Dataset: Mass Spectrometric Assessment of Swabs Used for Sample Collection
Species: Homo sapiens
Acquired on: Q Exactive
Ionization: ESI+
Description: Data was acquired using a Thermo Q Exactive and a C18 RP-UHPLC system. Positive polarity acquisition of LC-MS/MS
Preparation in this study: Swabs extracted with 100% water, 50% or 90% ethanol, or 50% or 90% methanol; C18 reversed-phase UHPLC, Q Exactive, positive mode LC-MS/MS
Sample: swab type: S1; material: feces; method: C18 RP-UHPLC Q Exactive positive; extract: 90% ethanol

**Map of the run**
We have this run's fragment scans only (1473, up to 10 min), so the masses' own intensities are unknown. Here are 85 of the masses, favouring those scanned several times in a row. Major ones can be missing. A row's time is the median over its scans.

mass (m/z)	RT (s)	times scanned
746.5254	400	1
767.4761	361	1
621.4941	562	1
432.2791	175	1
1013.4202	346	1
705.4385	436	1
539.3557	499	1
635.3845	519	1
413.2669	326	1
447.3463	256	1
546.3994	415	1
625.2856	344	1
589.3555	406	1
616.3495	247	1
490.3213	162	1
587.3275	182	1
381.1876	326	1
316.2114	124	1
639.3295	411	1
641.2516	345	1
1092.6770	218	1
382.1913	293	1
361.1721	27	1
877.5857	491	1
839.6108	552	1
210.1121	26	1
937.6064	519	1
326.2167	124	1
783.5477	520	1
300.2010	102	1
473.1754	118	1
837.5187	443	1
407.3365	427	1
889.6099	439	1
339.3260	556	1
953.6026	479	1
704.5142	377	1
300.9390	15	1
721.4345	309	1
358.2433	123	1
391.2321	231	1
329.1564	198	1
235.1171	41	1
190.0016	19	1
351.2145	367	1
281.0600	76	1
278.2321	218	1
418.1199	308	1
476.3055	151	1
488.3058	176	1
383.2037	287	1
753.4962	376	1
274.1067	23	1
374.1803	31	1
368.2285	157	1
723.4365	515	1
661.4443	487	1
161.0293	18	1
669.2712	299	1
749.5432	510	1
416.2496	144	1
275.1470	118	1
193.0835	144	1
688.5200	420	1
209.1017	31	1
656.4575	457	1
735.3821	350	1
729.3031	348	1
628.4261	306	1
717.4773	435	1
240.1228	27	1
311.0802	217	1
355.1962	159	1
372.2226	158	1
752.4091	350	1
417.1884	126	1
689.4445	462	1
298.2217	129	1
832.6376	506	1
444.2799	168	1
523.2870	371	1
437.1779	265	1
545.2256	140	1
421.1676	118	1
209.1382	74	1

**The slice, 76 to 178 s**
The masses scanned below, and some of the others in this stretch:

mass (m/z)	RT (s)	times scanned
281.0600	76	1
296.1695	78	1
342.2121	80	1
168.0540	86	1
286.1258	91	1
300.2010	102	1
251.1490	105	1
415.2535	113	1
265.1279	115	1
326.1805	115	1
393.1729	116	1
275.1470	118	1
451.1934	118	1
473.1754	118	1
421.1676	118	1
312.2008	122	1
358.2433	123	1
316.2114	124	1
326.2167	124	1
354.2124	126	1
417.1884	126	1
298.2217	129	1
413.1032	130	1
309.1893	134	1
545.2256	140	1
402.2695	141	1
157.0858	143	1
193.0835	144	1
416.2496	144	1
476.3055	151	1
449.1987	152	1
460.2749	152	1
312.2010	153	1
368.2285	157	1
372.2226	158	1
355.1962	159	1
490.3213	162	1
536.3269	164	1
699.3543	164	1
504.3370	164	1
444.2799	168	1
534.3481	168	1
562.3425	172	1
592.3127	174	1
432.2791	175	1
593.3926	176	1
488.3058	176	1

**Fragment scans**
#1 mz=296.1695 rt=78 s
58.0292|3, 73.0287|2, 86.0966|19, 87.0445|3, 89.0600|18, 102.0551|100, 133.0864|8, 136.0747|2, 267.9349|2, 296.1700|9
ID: C12H26NO7+; most likely C12H25NO7 as [M+H]+. No structure assigned.
Fragment ions:
  86.0966: C5H12N+
  89.0600: C4H9O2+
  102.0551: C4H8NO2+ (C8H18O5 lost)
  296.1700: precursor
Structure candidates for C12H25NO7 [M+H]+, most likely first:
  CNC(=O)OCCOCCOCCOCCOCCO (0.16)
  NCC(=O)OCCOCCOCCOCCOCCO (in silico) (0.14)
  NC(=O)COCCOCCOCCOCCOCCO (0.08)
  other (0.62)

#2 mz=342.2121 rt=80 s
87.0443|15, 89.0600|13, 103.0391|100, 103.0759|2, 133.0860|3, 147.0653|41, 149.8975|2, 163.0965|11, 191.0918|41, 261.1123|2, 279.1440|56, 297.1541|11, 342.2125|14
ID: C14H32NO8+; most likely C14H28O8 as [M+NH4]+. No structure assigned.
Fragment ions:
  87.0443: C4H7O2+
  89.0600: C4H9O2+
  103.0391: C4H7O3+
  147.0653: C6H11O4+
  163.0965: C7H15O4+ (C7H17NO4 lost)
  279.1440: C12H23O7+
  297.1541: C12H25O8+ (C2H7N lost)
  342.2125: precursor
Structure candidates for C14H28O8 [M+NH4]+, most likely first:
  CCOC(=O)COCCOCCOCCOCCOCCO (0.07)
  CCOC(COCCOCCOCCOCC(=O)O)OCC (in silico) (0.05)
  other (0.88)

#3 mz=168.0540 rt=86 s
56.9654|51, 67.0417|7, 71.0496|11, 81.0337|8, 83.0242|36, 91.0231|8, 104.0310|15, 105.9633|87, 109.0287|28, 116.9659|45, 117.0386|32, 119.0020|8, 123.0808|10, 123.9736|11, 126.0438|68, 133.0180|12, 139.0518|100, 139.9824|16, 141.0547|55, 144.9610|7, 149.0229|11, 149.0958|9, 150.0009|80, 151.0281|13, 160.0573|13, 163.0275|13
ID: Neutral losses: NH3 to 151.0281, H2O + NH3 to 133.0180, C2H2O to 126.0438. Small ions: 109.0287 C6H5O2+. No confident formula. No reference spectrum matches.

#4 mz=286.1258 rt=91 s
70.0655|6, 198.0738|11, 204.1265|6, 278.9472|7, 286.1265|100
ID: Composition C11H21NNaO6+; not identified further.
Fragment ions:
  70.0655: C4H8N+
  198.0738: C7H13NNaO4+ (C4H8O2 lost)
  286.1265: precursor

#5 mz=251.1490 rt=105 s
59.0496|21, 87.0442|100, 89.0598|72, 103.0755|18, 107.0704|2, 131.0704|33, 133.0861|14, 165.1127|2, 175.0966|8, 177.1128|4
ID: C11H23O6+; most likely C11H22O6 as [M+H]+. No structure assigned.
Fragment ions:
  59.0496: C3H7O+ (C8H16O5 lost)
  87.0442: C4H7O2+ (C7H16O4 lost)
  89.0598: C4H9O2+ (C7H14O4 lost)
  103.0755: C5H11O2+ (C6H12O4 lost)
  131.0704: C6H11O3+ (C5H12O3 lost)
  175.0966: C8H15O4+ (C3H8O2 lost)
Structure candidates for C11H22O6 [M+H]+, most likely first:
  methyl 3-[2-[2-(2-methoxyethoxy)ethoxy]ethoxy]propanoate, COCCOCCOCCOCCC(=O)OC (0.15)
  other (0.85)

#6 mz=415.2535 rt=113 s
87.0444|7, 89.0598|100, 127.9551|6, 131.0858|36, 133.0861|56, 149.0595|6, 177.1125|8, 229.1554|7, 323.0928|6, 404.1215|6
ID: Likely Nonaethylene glycol, OCCOCCOCCOCCOCCOCCOCCOCCOCCO or a close isomer (C18H38O10, [M+H]+). Class: Organooxygen compounds.
Fragment ions:
  87.0444: C4H7O2+
  89.0598: C4H9O2+
  131.0858: C10H11+
  149.0595: C9H9O2+
Structure candidates for C18H38O10 [M+H]+, most likely first:
  Nonaethylene glycol, OCCOCCOCCOCCOCCOCCOCCOCCOCCO (0.44)
  other (0.56)

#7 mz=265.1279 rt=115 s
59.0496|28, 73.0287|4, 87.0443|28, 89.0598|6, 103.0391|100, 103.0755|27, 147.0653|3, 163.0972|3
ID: Composition C11H21O7+; not identified further.
Fragment ions:
  59.0496: C3H7O+
  73.0287: C3H5O2+ (C8H16O5 lost)
  87.0443: C4H7O2+ (C7H14O5 lost)
  89.0598: C4H9O2+ (C7H12O5 lost)
  103.0391: C4H7O3+ (C7H14O4 lost)
  103.0755: C5H11O2+ (C6H10O5 lost)
Structure candidates for C11H20O7 [M+H]+, most likely first:
  1,3,6,9,12,15-hexaoxacycloheptadecan-4-one, O=C1COCCOCCOCCOCCOCO1 (0.06)
  1,3,6,9,12,15-hexaoxacycloheptadecan-2-one, O=C1OCCOCCOCCOCCOCCO1 (0.04)
  other (0.90)

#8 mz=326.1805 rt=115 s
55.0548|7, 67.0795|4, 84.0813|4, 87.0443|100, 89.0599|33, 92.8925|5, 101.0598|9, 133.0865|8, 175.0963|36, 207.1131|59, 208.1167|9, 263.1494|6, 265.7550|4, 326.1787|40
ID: C13H28NO8+; most likely C13H24O8 as [M+NH4]+. No structure assigned.
Fragment ions:
  55.0548: C4H7+
  87.0443: C4H7O2+
  89.0599: C4H9O2+
  101.0598: C5H9O2+
  175.0963: C8H15O4+ (C5H13NO4 lost)
  263.1494: C12H23O6+ (CH5NO2 lost)
  326.1787: precursor
Structure candidates for C13H24O8 [M+NH4]+, most likely first:
  O=CCOCCOCCOCCOCCOCCOC=O (in silico) (0.12)
  CC(=O)OCCOCCOCCOCCOCCOC=O (in silico) (0.09)
  other (0.79)

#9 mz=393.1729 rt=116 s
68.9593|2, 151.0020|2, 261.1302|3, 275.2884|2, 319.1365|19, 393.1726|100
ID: Neutral losses: C5H8O4 to 261.1302. Ranked ion formulas (unconfirmed): C21H29O5S+ 0.54. The first would be C21H28O5S as [M+H]+. Assuming C21H29O5S+: assigned ions: 319.1365 C18H23O3S+, 261.1302 C16H21OS+. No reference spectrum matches.

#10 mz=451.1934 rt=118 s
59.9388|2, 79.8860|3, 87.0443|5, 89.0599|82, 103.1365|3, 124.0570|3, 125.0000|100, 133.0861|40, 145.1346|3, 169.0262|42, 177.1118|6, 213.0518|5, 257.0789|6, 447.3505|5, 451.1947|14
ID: C16H36O12P+; most likely C16H35O12P as [M+H]+. No structure assigned.
Fragment ions:
  87.0443: C4H7O2+
  89.0599: C4H9O2+
  125.0000: C2H6O4P+
  169.0262: C4H10O5P+
  213.0518: C6H14O6P+
  257.0789: C8H18O7P+ (C8H18O5 lost)
  451.1947: precursor
Structure candidates for C16H35O12P [M+H]+, most likely first:
  O=P(O)(O)OCCOCCOCCOCCOCCOCCOCCOCCO (in silico) (0.10)
  O=P(O)(OCCOCCOCCOCCO)OCCOCCOCCOCCO (in silico) (0.06)
  other (0.84)

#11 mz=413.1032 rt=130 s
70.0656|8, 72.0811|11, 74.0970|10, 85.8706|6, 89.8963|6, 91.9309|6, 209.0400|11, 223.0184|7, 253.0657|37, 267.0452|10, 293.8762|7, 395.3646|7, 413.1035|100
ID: Neutral losses: C6H10O4 to 267.0452. Small ions: 74.0970 C4H12N+, 72.0811 C4H10N+, 70.0656 C4H8N+. No confident formula. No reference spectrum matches.

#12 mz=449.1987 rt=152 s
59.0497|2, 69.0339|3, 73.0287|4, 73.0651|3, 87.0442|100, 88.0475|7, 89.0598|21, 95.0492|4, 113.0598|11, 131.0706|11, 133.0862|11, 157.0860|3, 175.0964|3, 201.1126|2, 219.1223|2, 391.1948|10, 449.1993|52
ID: [M+Na]+ of C18H34O11; best candidate, uncertain: CC(=O)OCCOCCOCCOCCOCCOCCOCCOCC(=O)O.
Fragment ions:
  87.0442: C4H7O2+
  89.0598: C4H9O2+
  95.0492: C6H7O+
  113.0598: C6H9O2+
  131.0706: C6H11O3+
  449.1993: precursor
Structure candidates for C18H34O11 [M+Na]+, most likely first:
  CC(=O)OCCOCCOCCOCCOCCOCCOCCOCC(=O)O (0.52)
  other (0.48)

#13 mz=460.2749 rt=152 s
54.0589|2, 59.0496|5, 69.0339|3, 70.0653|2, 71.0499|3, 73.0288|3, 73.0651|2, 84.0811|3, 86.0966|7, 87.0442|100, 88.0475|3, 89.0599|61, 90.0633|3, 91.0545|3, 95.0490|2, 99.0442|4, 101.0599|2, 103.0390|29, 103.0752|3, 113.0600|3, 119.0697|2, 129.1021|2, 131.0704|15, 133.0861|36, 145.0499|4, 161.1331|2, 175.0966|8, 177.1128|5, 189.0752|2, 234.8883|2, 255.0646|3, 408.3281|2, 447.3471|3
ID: C19H42NO11+; most likely C19H38O11 as [M+NH4]+. No structure assigned.
Fragment ions:
  59.0496: C3H7O+
  87.0442: C4H7O2+
  89.0599: C4H9O2+
  103.0390: C4H7O3+
  131.0704: C6H11O3+
  145.0499: C6H9O4+
  175.0966: C8H15O4+
Structure candidates for C19H38O11 [M+NH4]+, most likely first:
  O=C(O)CCOCCOCCOCCOCCOCCOCCOCCOCCO (0.33)
  COC(=O)COCCOCCOCCOCCOCCOCCOCCOCCO (0.08)
  other (0.59)

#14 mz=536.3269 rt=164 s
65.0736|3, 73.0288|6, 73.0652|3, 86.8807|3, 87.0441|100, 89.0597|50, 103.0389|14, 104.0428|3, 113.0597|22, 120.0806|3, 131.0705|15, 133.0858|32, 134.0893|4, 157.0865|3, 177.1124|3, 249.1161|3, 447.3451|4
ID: C22H50NO13+; most likely C22H46O13 as [M+NH4]+. No structure assigned.
Fragment ions:
  73.0288: C3H5O2+
  87.0441: C4H7O2+
  89.0597: C4H9O2+
  103.0389: C4H7O3+
  113.0597: C6H9O2+
  131.0705: C6H11O3+

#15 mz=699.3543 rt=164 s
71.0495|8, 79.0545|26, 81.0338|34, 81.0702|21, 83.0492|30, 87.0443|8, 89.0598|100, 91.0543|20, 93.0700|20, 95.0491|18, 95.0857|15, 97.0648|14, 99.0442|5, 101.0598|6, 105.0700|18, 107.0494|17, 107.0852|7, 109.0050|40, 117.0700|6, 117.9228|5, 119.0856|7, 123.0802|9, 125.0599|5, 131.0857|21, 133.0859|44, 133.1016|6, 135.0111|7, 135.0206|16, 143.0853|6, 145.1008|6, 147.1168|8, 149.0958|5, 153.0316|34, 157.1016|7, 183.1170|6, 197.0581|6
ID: Small ions: 157.1016 C12H13+, 147.1168 C11H15+, 145.1008 C11H13+, 143.0853 C11H11+, 131.0857 C10H11+, 119.0856 C9H11+, 117.0700 C9H9+, 107.0852 C8H11+, 107.0494 C7H7O+, 105.0700 C8H9+, 101.0598 C5H9O2+, 99.0442 C5H7O2+, 97.0648 C6H9O+, 95.0857 C7H11+, 95.0491 C6H7O+, 93.0700 C7H9+, 91.0543 C7H7+, 89.0598 C4H9O2+, 87.0443 C4H7O2+, 83.0492 C5H7O+, 81.0702 C6H9+, 81.0338 C5H5O+, 79.0545 C6H7+, 71.0495 C4H7O+. Ranked ion formulas (unconfirmed): C33H56NaO14+ 0.21. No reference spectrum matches.

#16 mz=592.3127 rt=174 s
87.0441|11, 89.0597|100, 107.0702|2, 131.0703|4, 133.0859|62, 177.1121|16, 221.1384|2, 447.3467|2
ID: Tentative composition C24H50NO15+.
Fragment ions:
  87.0441: C4H7O2+
  89.0597: C4H9O2+

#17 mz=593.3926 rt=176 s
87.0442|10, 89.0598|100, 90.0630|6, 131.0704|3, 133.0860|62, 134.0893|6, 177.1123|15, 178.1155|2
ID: C26H58NO13+; most likely C26H54O13 as [M+NH4]+. No structure assigned. What was isolated is the M+1 isotope of that ion.

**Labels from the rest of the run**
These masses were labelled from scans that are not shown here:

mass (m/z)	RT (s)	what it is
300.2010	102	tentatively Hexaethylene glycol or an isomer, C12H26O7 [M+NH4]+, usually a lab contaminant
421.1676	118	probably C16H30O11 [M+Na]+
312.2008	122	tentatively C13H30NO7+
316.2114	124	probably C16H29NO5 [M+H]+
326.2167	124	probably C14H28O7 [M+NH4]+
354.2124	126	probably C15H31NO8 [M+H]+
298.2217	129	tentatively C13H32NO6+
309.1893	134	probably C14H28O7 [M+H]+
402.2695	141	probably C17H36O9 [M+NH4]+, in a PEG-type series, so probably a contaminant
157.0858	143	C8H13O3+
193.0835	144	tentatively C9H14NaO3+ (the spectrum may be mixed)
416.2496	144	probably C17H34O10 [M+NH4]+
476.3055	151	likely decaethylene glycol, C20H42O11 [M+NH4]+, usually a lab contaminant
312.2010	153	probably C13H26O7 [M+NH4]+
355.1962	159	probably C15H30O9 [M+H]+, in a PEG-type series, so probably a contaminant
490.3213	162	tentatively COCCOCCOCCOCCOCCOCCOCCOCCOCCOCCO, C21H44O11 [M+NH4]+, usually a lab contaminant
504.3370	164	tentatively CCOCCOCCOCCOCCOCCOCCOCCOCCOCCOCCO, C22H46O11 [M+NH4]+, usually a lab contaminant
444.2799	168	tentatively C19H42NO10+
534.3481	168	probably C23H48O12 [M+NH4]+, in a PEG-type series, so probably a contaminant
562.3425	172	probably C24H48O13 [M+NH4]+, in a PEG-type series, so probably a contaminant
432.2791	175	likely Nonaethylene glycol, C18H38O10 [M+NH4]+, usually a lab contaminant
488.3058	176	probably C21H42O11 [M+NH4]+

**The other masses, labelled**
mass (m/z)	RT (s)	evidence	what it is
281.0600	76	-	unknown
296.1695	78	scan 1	probably C12H25NO7 [M+H]+
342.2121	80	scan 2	probably C14H28O8 [M+NH4]+
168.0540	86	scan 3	unknown
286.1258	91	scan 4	C11H21NNaO6+
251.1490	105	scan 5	probably C11H22O6 [M+H]+
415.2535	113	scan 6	likely Nonaethylene glycol or an isomer, C18H38O10 [M+H]+, usually a lab contaminant
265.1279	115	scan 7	C11H21O7+
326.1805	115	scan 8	probably C13H24O8 [M+NH4]+
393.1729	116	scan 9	unknown
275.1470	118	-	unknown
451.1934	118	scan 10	probably C16H35O12P [M+H]+
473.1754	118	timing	probably [M+Na]+ of the molecule that gives 451.1934 (C16H35O12P)
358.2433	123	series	likely an ethoxylated polymer, one of a series 44.026 Da apart in neutral mass
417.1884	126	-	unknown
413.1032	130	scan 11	unknown
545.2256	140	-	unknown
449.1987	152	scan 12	tentatively CC(=O)OCCOCCOCCOCCOCCOCCOCCOCC(=O)O, C18H34O11 [M+Na]+, usually a lab contaminant
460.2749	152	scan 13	probably C19H38O11 [M+NH4]+
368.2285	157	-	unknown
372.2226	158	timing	probably [M+NH4]+ of the molecule that gives 355.1962 (C15H30O9), in a PEG-type series, so probably a contaminant
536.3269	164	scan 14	probably C22H46O13 [M+NH4]+
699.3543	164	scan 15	unknown
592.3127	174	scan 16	tentatively C24H50NO15+
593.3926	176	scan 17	perhaps an isotope peak of C26H58NO13+

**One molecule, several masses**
- At 118 s, 2 masses probably come from one molecule, C16H35O12P: 451.1934 [M+H]+ and 473.1754 [M+Na]+.
- At 159 s, 2 masses probably come from one molecule, C15H30O9, in a PEG-type series, so probably a contaminant: 355.1962 [M+H]+ and 372.2226 [M+NH4]+.